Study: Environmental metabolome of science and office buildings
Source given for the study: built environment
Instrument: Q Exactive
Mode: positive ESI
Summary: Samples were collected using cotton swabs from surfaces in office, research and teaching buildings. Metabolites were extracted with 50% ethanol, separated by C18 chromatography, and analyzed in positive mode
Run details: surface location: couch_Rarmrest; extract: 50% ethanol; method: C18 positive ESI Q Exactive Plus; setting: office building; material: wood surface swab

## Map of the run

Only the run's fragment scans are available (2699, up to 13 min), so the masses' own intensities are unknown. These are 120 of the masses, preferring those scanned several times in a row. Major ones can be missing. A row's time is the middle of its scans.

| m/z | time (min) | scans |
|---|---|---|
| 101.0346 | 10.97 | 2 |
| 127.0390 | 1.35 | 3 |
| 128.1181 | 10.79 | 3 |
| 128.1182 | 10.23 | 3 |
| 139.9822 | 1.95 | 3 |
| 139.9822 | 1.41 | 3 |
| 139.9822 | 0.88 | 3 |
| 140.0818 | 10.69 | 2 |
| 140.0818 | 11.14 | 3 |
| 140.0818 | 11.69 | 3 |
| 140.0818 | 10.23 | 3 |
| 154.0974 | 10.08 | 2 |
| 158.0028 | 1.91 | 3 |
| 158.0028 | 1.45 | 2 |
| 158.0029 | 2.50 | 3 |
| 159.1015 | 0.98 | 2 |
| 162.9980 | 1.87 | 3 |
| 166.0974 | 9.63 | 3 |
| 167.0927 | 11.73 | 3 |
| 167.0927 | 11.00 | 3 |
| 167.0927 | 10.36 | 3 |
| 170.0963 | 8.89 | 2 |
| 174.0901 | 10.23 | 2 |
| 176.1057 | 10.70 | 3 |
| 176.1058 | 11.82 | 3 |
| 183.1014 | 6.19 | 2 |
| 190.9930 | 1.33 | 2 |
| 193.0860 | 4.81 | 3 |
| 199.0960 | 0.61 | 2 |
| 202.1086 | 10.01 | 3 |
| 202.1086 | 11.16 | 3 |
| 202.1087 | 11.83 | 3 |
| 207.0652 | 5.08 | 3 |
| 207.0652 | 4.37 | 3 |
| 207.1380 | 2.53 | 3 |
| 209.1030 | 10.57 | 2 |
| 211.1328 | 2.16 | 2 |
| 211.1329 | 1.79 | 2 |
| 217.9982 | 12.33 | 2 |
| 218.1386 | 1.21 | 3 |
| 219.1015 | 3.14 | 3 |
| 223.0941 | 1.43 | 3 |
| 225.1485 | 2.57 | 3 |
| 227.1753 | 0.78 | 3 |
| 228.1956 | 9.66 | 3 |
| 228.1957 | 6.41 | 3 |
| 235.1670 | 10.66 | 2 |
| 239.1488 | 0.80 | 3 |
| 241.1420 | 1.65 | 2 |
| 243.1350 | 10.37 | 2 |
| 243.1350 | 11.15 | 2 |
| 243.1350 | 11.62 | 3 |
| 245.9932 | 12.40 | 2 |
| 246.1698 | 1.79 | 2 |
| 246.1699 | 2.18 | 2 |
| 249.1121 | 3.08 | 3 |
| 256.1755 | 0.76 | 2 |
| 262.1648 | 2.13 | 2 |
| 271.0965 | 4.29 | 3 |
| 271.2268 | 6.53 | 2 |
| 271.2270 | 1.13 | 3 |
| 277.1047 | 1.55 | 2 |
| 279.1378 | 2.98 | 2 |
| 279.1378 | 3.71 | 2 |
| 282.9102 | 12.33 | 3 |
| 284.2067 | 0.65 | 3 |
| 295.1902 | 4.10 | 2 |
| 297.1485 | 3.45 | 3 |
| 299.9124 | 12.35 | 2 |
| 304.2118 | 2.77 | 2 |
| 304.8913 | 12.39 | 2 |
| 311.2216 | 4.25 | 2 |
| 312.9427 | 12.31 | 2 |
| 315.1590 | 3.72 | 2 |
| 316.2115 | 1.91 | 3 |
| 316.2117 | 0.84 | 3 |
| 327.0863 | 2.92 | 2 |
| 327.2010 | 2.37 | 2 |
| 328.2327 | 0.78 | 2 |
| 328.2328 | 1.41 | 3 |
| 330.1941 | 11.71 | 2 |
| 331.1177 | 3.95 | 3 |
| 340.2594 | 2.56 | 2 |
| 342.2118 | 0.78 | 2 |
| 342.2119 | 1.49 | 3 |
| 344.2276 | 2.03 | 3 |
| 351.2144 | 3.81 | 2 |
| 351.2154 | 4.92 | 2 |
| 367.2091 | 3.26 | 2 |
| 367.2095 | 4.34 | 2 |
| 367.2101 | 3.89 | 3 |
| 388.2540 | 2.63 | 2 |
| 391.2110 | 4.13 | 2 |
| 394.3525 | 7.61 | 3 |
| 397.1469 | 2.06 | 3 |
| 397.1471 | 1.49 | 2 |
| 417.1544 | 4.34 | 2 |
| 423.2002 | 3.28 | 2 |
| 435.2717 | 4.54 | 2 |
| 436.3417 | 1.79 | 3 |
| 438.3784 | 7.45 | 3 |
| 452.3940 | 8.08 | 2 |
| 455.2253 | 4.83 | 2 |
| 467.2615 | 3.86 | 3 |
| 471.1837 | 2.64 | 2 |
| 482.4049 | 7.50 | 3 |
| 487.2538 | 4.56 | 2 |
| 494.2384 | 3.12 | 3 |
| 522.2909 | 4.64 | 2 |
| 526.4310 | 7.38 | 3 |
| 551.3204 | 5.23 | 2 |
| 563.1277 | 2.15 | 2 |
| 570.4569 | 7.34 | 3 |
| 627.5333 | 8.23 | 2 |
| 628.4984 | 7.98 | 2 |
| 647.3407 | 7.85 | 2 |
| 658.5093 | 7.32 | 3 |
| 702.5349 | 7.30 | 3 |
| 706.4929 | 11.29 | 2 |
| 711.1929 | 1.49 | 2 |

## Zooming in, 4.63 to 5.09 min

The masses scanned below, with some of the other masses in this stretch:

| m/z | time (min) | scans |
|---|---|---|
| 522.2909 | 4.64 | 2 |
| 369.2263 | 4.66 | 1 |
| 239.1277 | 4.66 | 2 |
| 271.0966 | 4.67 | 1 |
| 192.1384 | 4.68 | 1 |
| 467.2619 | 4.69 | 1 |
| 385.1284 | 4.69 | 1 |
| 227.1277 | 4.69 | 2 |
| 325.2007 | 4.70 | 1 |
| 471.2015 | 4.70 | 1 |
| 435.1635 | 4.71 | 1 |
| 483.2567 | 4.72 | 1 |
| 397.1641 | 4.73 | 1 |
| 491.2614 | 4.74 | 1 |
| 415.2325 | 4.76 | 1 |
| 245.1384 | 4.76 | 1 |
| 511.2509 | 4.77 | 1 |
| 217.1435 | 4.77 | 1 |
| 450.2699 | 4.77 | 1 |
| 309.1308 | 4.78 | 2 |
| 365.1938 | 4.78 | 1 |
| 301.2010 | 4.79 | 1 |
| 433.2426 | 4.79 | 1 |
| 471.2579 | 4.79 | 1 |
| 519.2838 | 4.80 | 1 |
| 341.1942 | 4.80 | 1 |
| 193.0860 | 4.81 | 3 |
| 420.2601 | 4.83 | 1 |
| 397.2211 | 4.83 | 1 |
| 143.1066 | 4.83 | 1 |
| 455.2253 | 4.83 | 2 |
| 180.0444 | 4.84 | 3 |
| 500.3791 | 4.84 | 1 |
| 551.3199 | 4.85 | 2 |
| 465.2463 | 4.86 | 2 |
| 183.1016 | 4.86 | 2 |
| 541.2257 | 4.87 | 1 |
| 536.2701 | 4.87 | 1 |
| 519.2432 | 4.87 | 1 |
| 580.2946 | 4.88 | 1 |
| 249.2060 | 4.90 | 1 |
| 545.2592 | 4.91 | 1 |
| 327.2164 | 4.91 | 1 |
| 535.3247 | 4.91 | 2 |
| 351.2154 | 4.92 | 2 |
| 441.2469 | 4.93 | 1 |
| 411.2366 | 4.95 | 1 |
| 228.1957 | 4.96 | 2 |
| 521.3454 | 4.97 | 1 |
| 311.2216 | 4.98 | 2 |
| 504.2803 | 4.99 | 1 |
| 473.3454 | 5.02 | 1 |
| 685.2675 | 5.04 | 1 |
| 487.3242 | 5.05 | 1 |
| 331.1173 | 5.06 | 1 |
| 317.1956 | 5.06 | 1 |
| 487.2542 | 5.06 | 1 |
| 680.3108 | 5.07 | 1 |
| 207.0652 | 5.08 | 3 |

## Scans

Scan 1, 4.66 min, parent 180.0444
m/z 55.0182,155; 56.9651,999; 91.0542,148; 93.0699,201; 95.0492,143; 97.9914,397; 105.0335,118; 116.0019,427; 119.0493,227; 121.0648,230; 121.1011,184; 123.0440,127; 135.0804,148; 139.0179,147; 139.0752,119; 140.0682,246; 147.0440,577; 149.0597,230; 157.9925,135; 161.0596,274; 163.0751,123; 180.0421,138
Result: Reads as calcium adduct ion (CaC6H10N3O+). This scan alone may not settle the call.

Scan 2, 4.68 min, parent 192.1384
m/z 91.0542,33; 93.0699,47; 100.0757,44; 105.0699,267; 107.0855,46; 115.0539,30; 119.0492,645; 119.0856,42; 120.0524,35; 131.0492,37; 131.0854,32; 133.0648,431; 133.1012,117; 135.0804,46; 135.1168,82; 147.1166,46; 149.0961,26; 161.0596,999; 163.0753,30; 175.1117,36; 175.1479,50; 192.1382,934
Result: Ion formula C12H18NO+; adduct and structure open.
Peak formulas, by exact mass:
192.1382 precursor
147.1166 C11H15+ (loss of CH3NO)
135.1168 C10H15+ (loss of C2H3NO)
135.0804 C9H11O+ (loss of C3H7N)
133.1012 C10H13+ (loss of C2H5NO)
133.0648 C9H9O+ (loss of C3H9N)
119.0856 C9H11+ (loss of C3H7NO)
119.0492 C8H7O+ (loss of C4H11N)
107.0855 C8H11+ (loss of C4H7NO)
105.0699 C8H9+ (loss of C4H9NO)
100.0757 C5H10NO+ (loss of C7H8)
93.0699 C7H9+ (loss of C5H9NO)

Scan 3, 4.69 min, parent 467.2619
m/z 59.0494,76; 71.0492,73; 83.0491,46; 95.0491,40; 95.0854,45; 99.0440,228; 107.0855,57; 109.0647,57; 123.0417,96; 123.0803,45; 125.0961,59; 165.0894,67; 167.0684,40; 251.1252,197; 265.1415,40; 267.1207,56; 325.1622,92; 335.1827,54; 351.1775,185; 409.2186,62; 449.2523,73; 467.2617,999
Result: Ion formula probably C23H40NaO8+.
Peak formulas, by exact mass:
467.2617 precursor
409.2186 C20H34NaO7+ (loss of C3H6O)
351.1775 C17H28NaO6+
335.1827 C17H28NaO5+
325.1622 C15H26NaO6+
267.1207 C12H20NaO5+
265.1415 C13H22NaO4+
251.1252 C12H20NaO4+
167.0684 C7H12NaO3+
165.0894 C8H14NaO2+
125.0961 C8H13O+
123.0803 C8H11O+
123.0417 C5H8NaO2+
109.0647 C7H9O+
107.0855 C8H11+
99.0440 C5H7O2+
95.0854 C7H11+
95.0491 C6H7O+
83.0491 C5H7O+
71.0492 C4H7O+
59.0494 C3H7O+

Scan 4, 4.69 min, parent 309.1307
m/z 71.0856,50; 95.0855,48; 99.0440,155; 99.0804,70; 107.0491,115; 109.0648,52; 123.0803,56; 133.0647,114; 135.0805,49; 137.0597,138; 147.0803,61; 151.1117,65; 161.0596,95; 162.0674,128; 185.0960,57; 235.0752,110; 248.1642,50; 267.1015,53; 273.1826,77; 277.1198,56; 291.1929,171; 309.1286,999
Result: Low-mass fragments fit 151.1117 C10H15O+, 137.0597 C8H9O2+, 135.0805 C9H11O+, 123.0803 C8H11O+, 109.0648 C7H9O+, 107.0491 C7H7O+, 99.0804 C6H11O+, 99.0440 C5H7O2+, 95.0855 C7H11+, 71.0856 C5H11+.

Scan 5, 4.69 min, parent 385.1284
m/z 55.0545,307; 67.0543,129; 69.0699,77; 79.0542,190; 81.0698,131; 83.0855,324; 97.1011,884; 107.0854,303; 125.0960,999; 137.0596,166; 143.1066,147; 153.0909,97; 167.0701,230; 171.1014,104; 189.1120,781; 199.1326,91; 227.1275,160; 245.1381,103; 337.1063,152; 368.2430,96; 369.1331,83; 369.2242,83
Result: Formula candidates: C21H21O7+ 0.89. Assuming C21H21O7+: fragment formulas: 337.1063 C20H17O5+, 171.1014 C9H15O3+, 167.0701 C9H11O3+, 153.0909 C9H13O2+, 137.0596 C8H9O2+, 125.0960 C8H13O+, 107.0854 C8H11+, 97.1011 C7H13+, 83.0855 C6H11+, 81.0698 C6H9+, 79.0542 C6H7+, 69.0699 C5H9+, 67.0543 C5H7+, 55.0545 C4H7+.

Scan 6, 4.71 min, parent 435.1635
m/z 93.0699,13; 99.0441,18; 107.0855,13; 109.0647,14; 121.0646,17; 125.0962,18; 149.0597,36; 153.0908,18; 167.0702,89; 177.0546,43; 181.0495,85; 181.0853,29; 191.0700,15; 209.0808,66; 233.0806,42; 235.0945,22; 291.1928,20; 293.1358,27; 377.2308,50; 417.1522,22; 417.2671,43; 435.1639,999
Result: Formula candidates: C20H28NaO9+ 0.17. Precursor loses H2O to 417.1522. Low-mass fragments fit 167.0702 C9H11O3+, 125.0962 C8H13O+, 121.0646 C8H9O+, 109.0647 C7H9O+, 107.0855 C8H11+, 99.0441 C5H7O2+, 93.0699 C7H9+.

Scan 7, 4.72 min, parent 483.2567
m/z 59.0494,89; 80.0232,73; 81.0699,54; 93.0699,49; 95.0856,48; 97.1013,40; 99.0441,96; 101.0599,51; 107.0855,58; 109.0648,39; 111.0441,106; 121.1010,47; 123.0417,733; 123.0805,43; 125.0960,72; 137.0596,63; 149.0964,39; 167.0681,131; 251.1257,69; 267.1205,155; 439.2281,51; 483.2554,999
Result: Ion formula probably C23H40NaO9+.
Peak formulas, by exact mass:
483.2554 precursor
267.1205 C12H20NaO5+
251.1257 C12H20NaO4+
167.0681 C7H12NaO3+
149.0964 C10H13O+
137.0596 C8H9O2+
125.0960 C8H13O+
123.0805 C8H11O+
123.0417 C5H8NaO2+
121.1010 C9H13+
111.0441 C6H7O2+
109.0648 C7H9O+
107.0855 C8H11+
101.0599 C5H9O2+
99.0441 C5H7O2+
97.1013 C7H13+
95.0856 C7H11+
93.0699 C7H9+
81.0699 C6H9+
59.0494 C3H7O+

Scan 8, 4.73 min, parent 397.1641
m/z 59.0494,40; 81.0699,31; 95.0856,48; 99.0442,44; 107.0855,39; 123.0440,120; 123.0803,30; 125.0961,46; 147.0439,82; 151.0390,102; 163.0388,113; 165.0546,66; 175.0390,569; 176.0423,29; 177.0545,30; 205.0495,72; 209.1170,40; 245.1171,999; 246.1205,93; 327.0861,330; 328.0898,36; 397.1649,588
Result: Ion formula probably C23H25O6+.
Peak formulas, by exact mass:
397.1649 precursor
327.0861 C18H15O6+ (loss of C5H10)
245.1171 C15H17O3+
209.1170 C12H17O3+
205.0495 C11H9O4+
175.0390 C10H7O3+
165.0546 C9H9O3+
163.0388 C9H7O3+
151.0390 C8H7O3+
147.0439 C9H7O2+
125.0961 C8H13O+
123.0440 C7H7O2+
99.0442 C5H7O2+
95.0856 C7H11+

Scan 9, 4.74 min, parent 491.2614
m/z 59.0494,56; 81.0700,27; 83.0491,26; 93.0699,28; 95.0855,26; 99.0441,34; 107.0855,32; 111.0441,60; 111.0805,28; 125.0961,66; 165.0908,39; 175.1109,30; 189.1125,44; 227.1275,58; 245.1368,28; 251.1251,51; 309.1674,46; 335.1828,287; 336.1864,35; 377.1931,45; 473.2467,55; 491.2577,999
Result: Low-mass fragments fit 125.0961 C8H13O+, 111.0805 C7H11O+, 111.0441 C6H7O2+, 107.0855 C8H11+, 99.0441 C5H7O2+, 95.0855 C7H11+, 93.0699 C7H9+, 83.0491 C5H7O+, 81.0700 C6H9+, 59.0494 C3H7O+.

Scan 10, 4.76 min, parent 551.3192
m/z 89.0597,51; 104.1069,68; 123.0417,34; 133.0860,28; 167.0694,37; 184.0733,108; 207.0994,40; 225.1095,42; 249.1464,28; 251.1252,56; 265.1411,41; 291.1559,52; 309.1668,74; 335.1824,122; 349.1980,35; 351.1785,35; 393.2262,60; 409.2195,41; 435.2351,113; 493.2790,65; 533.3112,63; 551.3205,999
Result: Low-mass fragments fit 133.0860 C6H13O3+, 104.1069 C5H14NO+, 89.0597 C4H9O2+. Possible markers: 133.0860 (polyethylene glycol unit), 104.1069 (choline), 89.0597 (polyethylene glycol unit).

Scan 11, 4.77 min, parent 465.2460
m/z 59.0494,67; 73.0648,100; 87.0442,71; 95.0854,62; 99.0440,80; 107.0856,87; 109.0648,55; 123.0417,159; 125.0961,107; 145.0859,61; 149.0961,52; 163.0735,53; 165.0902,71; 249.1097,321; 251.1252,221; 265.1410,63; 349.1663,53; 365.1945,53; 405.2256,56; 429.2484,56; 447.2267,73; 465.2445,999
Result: Ion C23H38NaO8+, likely [M+Na]+ of C23H38O8; structure open.
Peak formulas, by exact mass:
465.2445 precursor
429.2484 C22H37O8+ (loss of CHNa)
405.2256 C21H34NaO6+ (loss of C2H4O2)
265.1410 C13H22NaO4+
251.1252 C12H20NaO4+
249.1097 C12H18NaO4+
165.0902 C10H13O2+
163.0735 C8H12NaO2+
149.0961 C10H13O+
145.0859 C7H13O3+
125.0961 C8H13O+
123.0417 C5H8NaO2+
109.0648 C7H9O+
107.0856 C8H11+
99.0440 C5H7O2+
95.0854 C7H11+
87.0442 C4H7O2+
73.0648 C4H9O+
59.0494 C3H7O+

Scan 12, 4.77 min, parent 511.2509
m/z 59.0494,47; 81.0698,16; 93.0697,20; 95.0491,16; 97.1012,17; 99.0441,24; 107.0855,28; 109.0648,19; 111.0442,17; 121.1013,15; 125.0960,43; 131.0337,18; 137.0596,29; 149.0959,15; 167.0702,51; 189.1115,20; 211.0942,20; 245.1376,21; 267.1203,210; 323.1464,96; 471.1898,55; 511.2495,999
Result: Ion formula probably C24H40NaO10+.
Peak formulas, by exact mass:
511.2495 precursor
323.1464 C15H24NaO6+
267.1203 C12H20NaO5+
245.1376 C12H21O5+
211.0942 C9H16NaO4+
189.1115 C9H17O4+
167.0702 C9H11O3+
149.0959 C10H13O+
137.0596 C8H9O2+
131.0337 C5H7O4+
125.0960 C8H13O+
121.1013 C9H13+
111.0442 C6H7O2+
109.0648 C7H9O+
107.0855 C8H11+
99.0441 C5H7O2+
97.1012 C7H13+
95.0491 C6H7O+
93.0697 C7H9+
81.0698 C6H9+
59.0494 C3H7O+

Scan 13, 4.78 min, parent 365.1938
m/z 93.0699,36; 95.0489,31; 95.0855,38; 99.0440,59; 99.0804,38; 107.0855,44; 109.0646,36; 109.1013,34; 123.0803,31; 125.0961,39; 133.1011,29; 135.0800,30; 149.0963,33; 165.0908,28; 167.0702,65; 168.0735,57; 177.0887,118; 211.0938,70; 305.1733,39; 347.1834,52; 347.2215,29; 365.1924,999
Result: Ion formula probably C18H30NaO6+.
Peak formulas, by exact mass:
365.1924 precursor
347.1834 C18H28NaO5+ (loss of H2O)
211.0938 C9H16NaO4+
177.0887 C9H14NaO2+
167.0702 C9H11O3+
165.0908 C10H13O2+
149.0963 C10H13O+
135.0800 C9H11O+
133.1011 C10H13+
125.0961 C8H13O+
123.0803 C8H11O+
109.1013 C8H13+
109.0646 C7H9O+
107.0855 C8H11+
99.0804 C6H11O+
99.0440 C5H7O2+
95.0855 C7H11+
95.0489 C6H7O+
93.0699 C7H9+

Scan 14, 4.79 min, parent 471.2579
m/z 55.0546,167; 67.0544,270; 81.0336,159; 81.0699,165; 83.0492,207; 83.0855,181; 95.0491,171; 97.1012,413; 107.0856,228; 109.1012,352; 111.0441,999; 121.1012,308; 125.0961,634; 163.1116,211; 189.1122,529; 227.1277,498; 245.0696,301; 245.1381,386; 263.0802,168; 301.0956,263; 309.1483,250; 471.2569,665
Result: Ion C24H39O9+, likely [M+H]+ of C24H38O9; structure open.
Peak formulas, by exact mass:
471.2569 precursor
245.1381 C12H21O5+
227.1277 C12H19O4+
189.1122 C9H17O4+
163.1116 C11H15O+
125.0961 C8H13O+
121.1012 C9H13+
111.0441 C6H7O2+
109.1012 C8H13+
107.0856 C8H11+
97.1012 C7H13+
95.0491 C6H7O+
83.0855 C6H11+
83.0492 C5H7O+
81.0699 C6H9+
81.0336 C5H5O+
67.0544 C5H7+
55.0546 C4H7+

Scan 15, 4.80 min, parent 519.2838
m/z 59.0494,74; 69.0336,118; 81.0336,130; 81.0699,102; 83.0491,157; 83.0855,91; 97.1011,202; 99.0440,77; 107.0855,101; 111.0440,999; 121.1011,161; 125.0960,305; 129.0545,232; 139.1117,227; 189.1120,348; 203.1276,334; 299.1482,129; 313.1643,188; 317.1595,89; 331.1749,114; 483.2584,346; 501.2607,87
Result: Low-mass fragments fit 139.1117 C9H15O+, 129.0545 C6H9O3+, 125.0960 C8H13O+, 121.1011 C9H13+, 111.0440 C6H7O2+, 107.0855 C8H11+, 99.0440 C5H7O2+, 97.1011 C7H13+, 83.0855 C6H11+, 83.0491 C5H7O+, 81.0699 C6H9+, 81.0336 C5H5O+, 69.0336 C4H5O+, 59.0494 C3H7O+.

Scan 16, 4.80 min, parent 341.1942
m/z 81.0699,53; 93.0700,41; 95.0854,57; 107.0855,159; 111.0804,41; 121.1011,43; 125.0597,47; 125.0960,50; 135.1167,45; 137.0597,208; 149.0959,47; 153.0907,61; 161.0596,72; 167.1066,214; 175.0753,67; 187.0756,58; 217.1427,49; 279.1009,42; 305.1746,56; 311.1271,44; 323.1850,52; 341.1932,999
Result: Low-mass fragments fit 167.1066 C10H15O2+, 149.0959 C10H13O+, 137.0597 C8H9O2+, 135.1167 C10H15+, 125.0960 C8H13O+, 125.0597 C7H9O2+, 121.1011 C9H13+, 111.0804 C7H11O+, 107.0855 C8H11+, 95.0854 C7H11+, 93.0700 C7H9+, 81.0699 C6H9+.

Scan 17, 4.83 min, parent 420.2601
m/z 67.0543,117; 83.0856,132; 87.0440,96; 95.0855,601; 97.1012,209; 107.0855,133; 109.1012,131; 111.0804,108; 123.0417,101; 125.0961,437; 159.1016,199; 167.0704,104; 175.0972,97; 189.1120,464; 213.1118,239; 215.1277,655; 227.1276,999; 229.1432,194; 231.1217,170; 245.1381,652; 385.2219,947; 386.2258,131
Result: Ion formula probably C20H38NO8+.
Peak formulas, by exact mass:
385.2219 C20H33O7+ (loss of H2O + NH3)
245.1381 C12H21O5+
231.1217 C11H19O5+
229.1432 C12H21O4+
227.1276 C12H19O4+
215.1277 C11H19O4+
213.1118 C11H17O4+
189.1120 C9H17O4+
175.0972 C8H15O4+
167.0704 C9H11O3+
159.1016 C8H15O3+
125.0961 C8H13O+
111.0804 C7H11O+
109.1012 C8H13+
107.0855 C8H11+
97.1012 C7H13+
95.0855 C7H11+
87.0440 C4H7O2+
83.0856 C6H11+
67.0543 C5H7+

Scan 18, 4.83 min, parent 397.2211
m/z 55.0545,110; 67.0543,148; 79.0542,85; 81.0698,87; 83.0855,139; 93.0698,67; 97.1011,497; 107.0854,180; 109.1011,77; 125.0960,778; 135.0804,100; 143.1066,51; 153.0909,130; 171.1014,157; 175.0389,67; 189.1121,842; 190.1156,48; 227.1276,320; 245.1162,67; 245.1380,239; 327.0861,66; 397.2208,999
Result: Formula candidates: C21H33O7+ 0.82. Assuming C21H33O7+: assigned ions: 245.1380 C12H21O5+, 227.1276 C12H19O4+, 189.1121 C9H17O4+, 175.0389 C10H7O3+, 171.1014 C9H15O3+, 153.0909 C9H13O2+, 143.1066 C8H15O2+, 135.0804 C9H11O+, 125.0960 C8H13O+, 109.1011 C8H13+, 107.0854 C8H11+, 97.1011 C7H13+, 93.0698 C7H9+, 83.0855 C6H11+, 81.0698 C6H9+, 79.0542 C6H7+, 67.0543 C5H7+, 55.0545 C4H7+.

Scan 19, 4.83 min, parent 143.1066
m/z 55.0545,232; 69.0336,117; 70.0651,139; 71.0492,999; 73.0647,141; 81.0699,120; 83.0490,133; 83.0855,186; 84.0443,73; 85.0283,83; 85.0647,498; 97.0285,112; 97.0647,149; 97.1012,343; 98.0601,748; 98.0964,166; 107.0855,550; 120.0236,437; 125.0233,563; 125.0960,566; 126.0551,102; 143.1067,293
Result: Precursor loses H2O to 125.0960, 2 H2O to 107.0855, CH2O2 to 97.1012, C2H4O2 to 83.0855. Low-mass fragments fit 125.0960 C8H13O+, 98.0964 C6H12N+, 98.0601 C5H8NO+, 97.1012 C7H13+, 97.0647 C6H9O+, 85.0647 C5H9O+, 85.0283 C4H5O2+, 84.0443 C4H6NO+, 83.0855 C6H11+, 83.0490 C5H7O+, 81.0699 C6H9+, 73.0647 C4H9O+, 71.0492 C4H7O+, 70.0651 C4H8N+, 69.0336 C4H5O+, 55.0545 C4H7+.

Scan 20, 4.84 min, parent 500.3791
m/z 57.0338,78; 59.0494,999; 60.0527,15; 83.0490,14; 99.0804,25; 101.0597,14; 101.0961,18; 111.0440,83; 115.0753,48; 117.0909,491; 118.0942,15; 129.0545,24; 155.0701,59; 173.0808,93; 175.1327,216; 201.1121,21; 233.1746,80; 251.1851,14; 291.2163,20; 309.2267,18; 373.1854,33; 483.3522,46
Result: [M+NH4]+ of C24H50O9, probably PPG (8), CC(O)COC(C)COC(C)COC(C)COC(C)COC(C)COC(C)COC(C)CO.
Candidates for C24H50O9 [M+NH4]+, with the chance of each:
PPG (8), CC(O)COC(C)COC(C)COC(C)COC(C)COC(C)COC(C)COC(C)CO: 71%
CC(O)COC(C)COC(C)COC(C)COCC(C)OCC(C)OCC(C)OCC(C)O: 6%
not listed: 23%
Peak formulas, by exact mass:
483.3522 C24H51O9+ (loss of NH3)
233.1746 C12H25O4+
175.1327 C9H19O3+
173.0808 C8H13O4+
155.0701 C8H11O3+
117.0909 C6H13O2+
115.0753 C6H11O2+
111.0440 C6H7O2+
59.0494 C3H7O+
57.0338 C3H5O+

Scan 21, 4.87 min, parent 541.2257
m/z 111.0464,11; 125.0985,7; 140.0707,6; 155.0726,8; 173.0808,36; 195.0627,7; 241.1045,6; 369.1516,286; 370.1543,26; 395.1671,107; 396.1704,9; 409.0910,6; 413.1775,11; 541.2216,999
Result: Precursor loses C6H10O4 to 395.1671. Low-mass fragments fit 173.0808 C8H13O4+.

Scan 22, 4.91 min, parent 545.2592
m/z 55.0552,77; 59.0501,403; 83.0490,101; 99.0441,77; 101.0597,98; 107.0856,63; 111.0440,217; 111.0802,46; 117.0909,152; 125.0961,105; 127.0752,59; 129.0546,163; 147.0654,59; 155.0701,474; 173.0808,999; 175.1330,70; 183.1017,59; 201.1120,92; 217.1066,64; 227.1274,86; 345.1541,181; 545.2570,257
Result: Ion formula probably C26H41O12+.
Peak formulas, by exact mass:
545.2570 precursor
345.1541 C16H25O8+
227.1274 C12H19O4+
217.1066 C10H17O5+
201.1120 C10H17O4+
183.1017 C10H15O3+
175.1330 C9H19O3+
173.0808 C8H13O4+
155.0701 C8H11O3+
147.0654 C6H11O4+
129.0546 C6H9O3+
127.0752 C7H11O2+
125.0961 C8H13O+
117.0909 C6H13O2+
111.0802 C7H11O+
111.0440 C6H7O2+
107.0856 C8H11+
101.0597 C5H9O2+
99.0441 C5H7O2+
83.0490 C5H7O+
59.0501 C3H7O+

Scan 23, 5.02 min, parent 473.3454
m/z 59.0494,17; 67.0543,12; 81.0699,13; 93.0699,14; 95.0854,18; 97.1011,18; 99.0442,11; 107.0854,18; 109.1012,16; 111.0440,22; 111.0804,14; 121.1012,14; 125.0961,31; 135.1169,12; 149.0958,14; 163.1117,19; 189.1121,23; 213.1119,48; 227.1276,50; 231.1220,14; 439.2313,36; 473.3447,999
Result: Low-mass fragments fit 163.1117 C11H15O+, 149.0958 C10H13O+, 135.1169 C10H15+, 125.0961 C8H13O+, 121.1012 C9H13+, 111.0804 C7H11O+, 111.0440 C6H7O2+, 109.1012 C8H13+, 107.0854 C8H11+, 99.0442 C5H7O2+, 97.1011 C7H13+, 95.0854 C7H11+, 93.0699 C7H9+, 81.0699 C6H9+, 67.0543 C5H7+, 59.0494 C3H7O+.

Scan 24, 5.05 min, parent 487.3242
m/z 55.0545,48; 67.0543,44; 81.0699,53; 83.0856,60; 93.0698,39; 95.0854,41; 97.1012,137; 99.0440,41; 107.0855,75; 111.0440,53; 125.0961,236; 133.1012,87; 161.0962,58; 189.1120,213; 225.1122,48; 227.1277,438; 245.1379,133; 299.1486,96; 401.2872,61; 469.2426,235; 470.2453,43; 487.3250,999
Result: Low-mass fragments fit 133.1012 C10H13+, 125.0961 C8H13O+, 111.0440 C6H7O2+, 107.0855 C8H11+, 99.0440 C5H7O2+, 97.1012 C7H13+, 95.0854 C7H11+, 93.0698 C7H9+, 83.0856 C6H11+, 81.0699 C6H9+, 67.0543 C5H7+, 55.0545 C4H7+.

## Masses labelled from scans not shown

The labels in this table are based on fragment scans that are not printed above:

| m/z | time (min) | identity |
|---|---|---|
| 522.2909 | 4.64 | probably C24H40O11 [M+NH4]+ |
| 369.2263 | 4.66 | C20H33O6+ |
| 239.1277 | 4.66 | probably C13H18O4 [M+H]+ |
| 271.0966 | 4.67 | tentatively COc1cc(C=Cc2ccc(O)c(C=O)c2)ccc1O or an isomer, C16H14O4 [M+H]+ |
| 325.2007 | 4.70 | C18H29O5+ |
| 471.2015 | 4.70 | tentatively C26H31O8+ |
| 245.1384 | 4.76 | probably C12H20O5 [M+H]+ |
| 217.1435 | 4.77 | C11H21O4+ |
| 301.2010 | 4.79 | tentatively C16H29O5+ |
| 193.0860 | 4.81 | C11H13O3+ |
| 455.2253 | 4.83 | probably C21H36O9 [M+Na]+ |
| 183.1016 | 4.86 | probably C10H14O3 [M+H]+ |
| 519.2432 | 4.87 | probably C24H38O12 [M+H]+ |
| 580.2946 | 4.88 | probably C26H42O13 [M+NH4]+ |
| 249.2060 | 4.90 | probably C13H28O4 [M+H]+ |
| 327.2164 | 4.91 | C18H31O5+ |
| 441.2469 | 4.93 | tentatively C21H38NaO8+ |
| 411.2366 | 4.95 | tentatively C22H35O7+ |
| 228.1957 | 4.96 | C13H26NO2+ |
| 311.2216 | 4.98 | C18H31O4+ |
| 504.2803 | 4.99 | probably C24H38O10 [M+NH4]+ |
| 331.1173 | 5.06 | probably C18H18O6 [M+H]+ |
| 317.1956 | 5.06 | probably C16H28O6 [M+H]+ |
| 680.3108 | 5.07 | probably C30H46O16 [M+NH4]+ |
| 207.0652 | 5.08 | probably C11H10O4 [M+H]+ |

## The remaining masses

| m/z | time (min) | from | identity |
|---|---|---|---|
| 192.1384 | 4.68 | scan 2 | C12H18NO+ |
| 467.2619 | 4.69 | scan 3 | tentatively C23H40NaO8+ |
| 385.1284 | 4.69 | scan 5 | not assigned |
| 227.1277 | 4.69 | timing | probably [M+H-H2O]+ of the molecule that gives 245.1384 (C12H20O5) |
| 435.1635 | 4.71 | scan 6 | not assigned |
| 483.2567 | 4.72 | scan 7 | tentatively C23H40NaO9+ |
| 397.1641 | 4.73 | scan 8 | tentatively C23H25O6+ |
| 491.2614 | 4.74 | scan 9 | not assigned |
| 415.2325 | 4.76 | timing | probably [M+H-H2O]+ of the molecule that gives 455.2253 (C21H36O9) |
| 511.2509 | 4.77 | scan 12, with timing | probably [2M+Na]+ of the molecule that gives 245.1384 (C12H20O5) |
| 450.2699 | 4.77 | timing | probably [M+NH4]+ of the molecule that gives 455.2253 (C21H36O9) |
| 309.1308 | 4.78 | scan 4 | not assigned |
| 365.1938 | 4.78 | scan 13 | tentatively C18H30NaO6+ |
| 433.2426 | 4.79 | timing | probably [M+H]+ of the molecule that gives 455.2253 (C21H36O9) |
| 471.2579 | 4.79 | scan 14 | probably C24H38O9 [M+H]+ |
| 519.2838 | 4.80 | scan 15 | not assigned |
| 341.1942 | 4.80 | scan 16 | not assigned |
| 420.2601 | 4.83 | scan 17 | tentatively C20H38NO8+ |
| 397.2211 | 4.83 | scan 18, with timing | probably [M+H-2H2O]+ of the molecule that gives 455.2253 (C21H36O9) |
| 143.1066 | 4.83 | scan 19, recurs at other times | not assigned (perhaps background, or a peak's tail) |
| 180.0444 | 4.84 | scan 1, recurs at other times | probably a calcium adduct ion (perhaps background, or a peak's tail) |
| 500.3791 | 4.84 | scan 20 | likely PPG (8), C24H50O9 [M+NH4]+, usually a lab contaminant |
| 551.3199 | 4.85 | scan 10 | not assigned |
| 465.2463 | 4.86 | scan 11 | probably C23H38O8 [M+Na]+ |
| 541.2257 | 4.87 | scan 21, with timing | probably [M+Na]+ of the molecule that gives 519.2432 (C24H38O12) |
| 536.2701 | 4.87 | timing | probably [M+NH4]+ of the molecule that gives 519.2432 (C24H38O12) |
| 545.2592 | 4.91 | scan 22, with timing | probably [M+H-H2O]+ of the molecule that gives 580.2946 (C26H42O13) |
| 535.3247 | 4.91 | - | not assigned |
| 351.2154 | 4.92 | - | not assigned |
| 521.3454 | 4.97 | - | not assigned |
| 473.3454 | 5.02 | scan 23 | not assigned |
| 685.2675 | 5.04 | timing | probably [M+Na]+ of the molecule that gives 680.3108 (C30H46O16) |
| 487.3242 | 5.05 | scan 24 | not assigned |
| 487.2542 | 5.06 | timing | probably [M+H]+ of the molecule that gives 504.2803 (C24H38O10) |

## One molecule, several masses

- At 4.76 min, 3 masses probably come from one molecule, C12H20O5: 245.1384 [M+H]+, 227.1277 [M+H-H2O]+ and 511.2509 [2M+Na]+.
- At 4.83 min, 5 masses probably come from one molecule, C21H36O9: 455.2253 [M+Na]+, 433.2426 [M+H]+, 450.2699 [M+NH4]+, 415.2325 [M+H-H2O]+ and 397.2211 [M+H-2H2O]+.
- At 4.87 min, 3 masses probably come from one molecule, C24H38O12: 519.2432 [M+H]+, 541.2257 [M+Na]+ and 536.2701 [M+NH4]+.
- At 4.88 min, 2 masses probably come from one molecule, C26H42O13: 580.2946 [M+NH4]+ and 545.2592 [M+H-H2O]+.
- At 4.99 min, 2 masses probably come from one molecule, C24H38O10: 504.2803 [M+NH4]+ and 487.2542 [M+H]+.
- At 5.07 min, 2 masses probably come from one molecule, C30H46O16: 680.3108 [M+NH4]+ and 685.2675 [M+Na]+.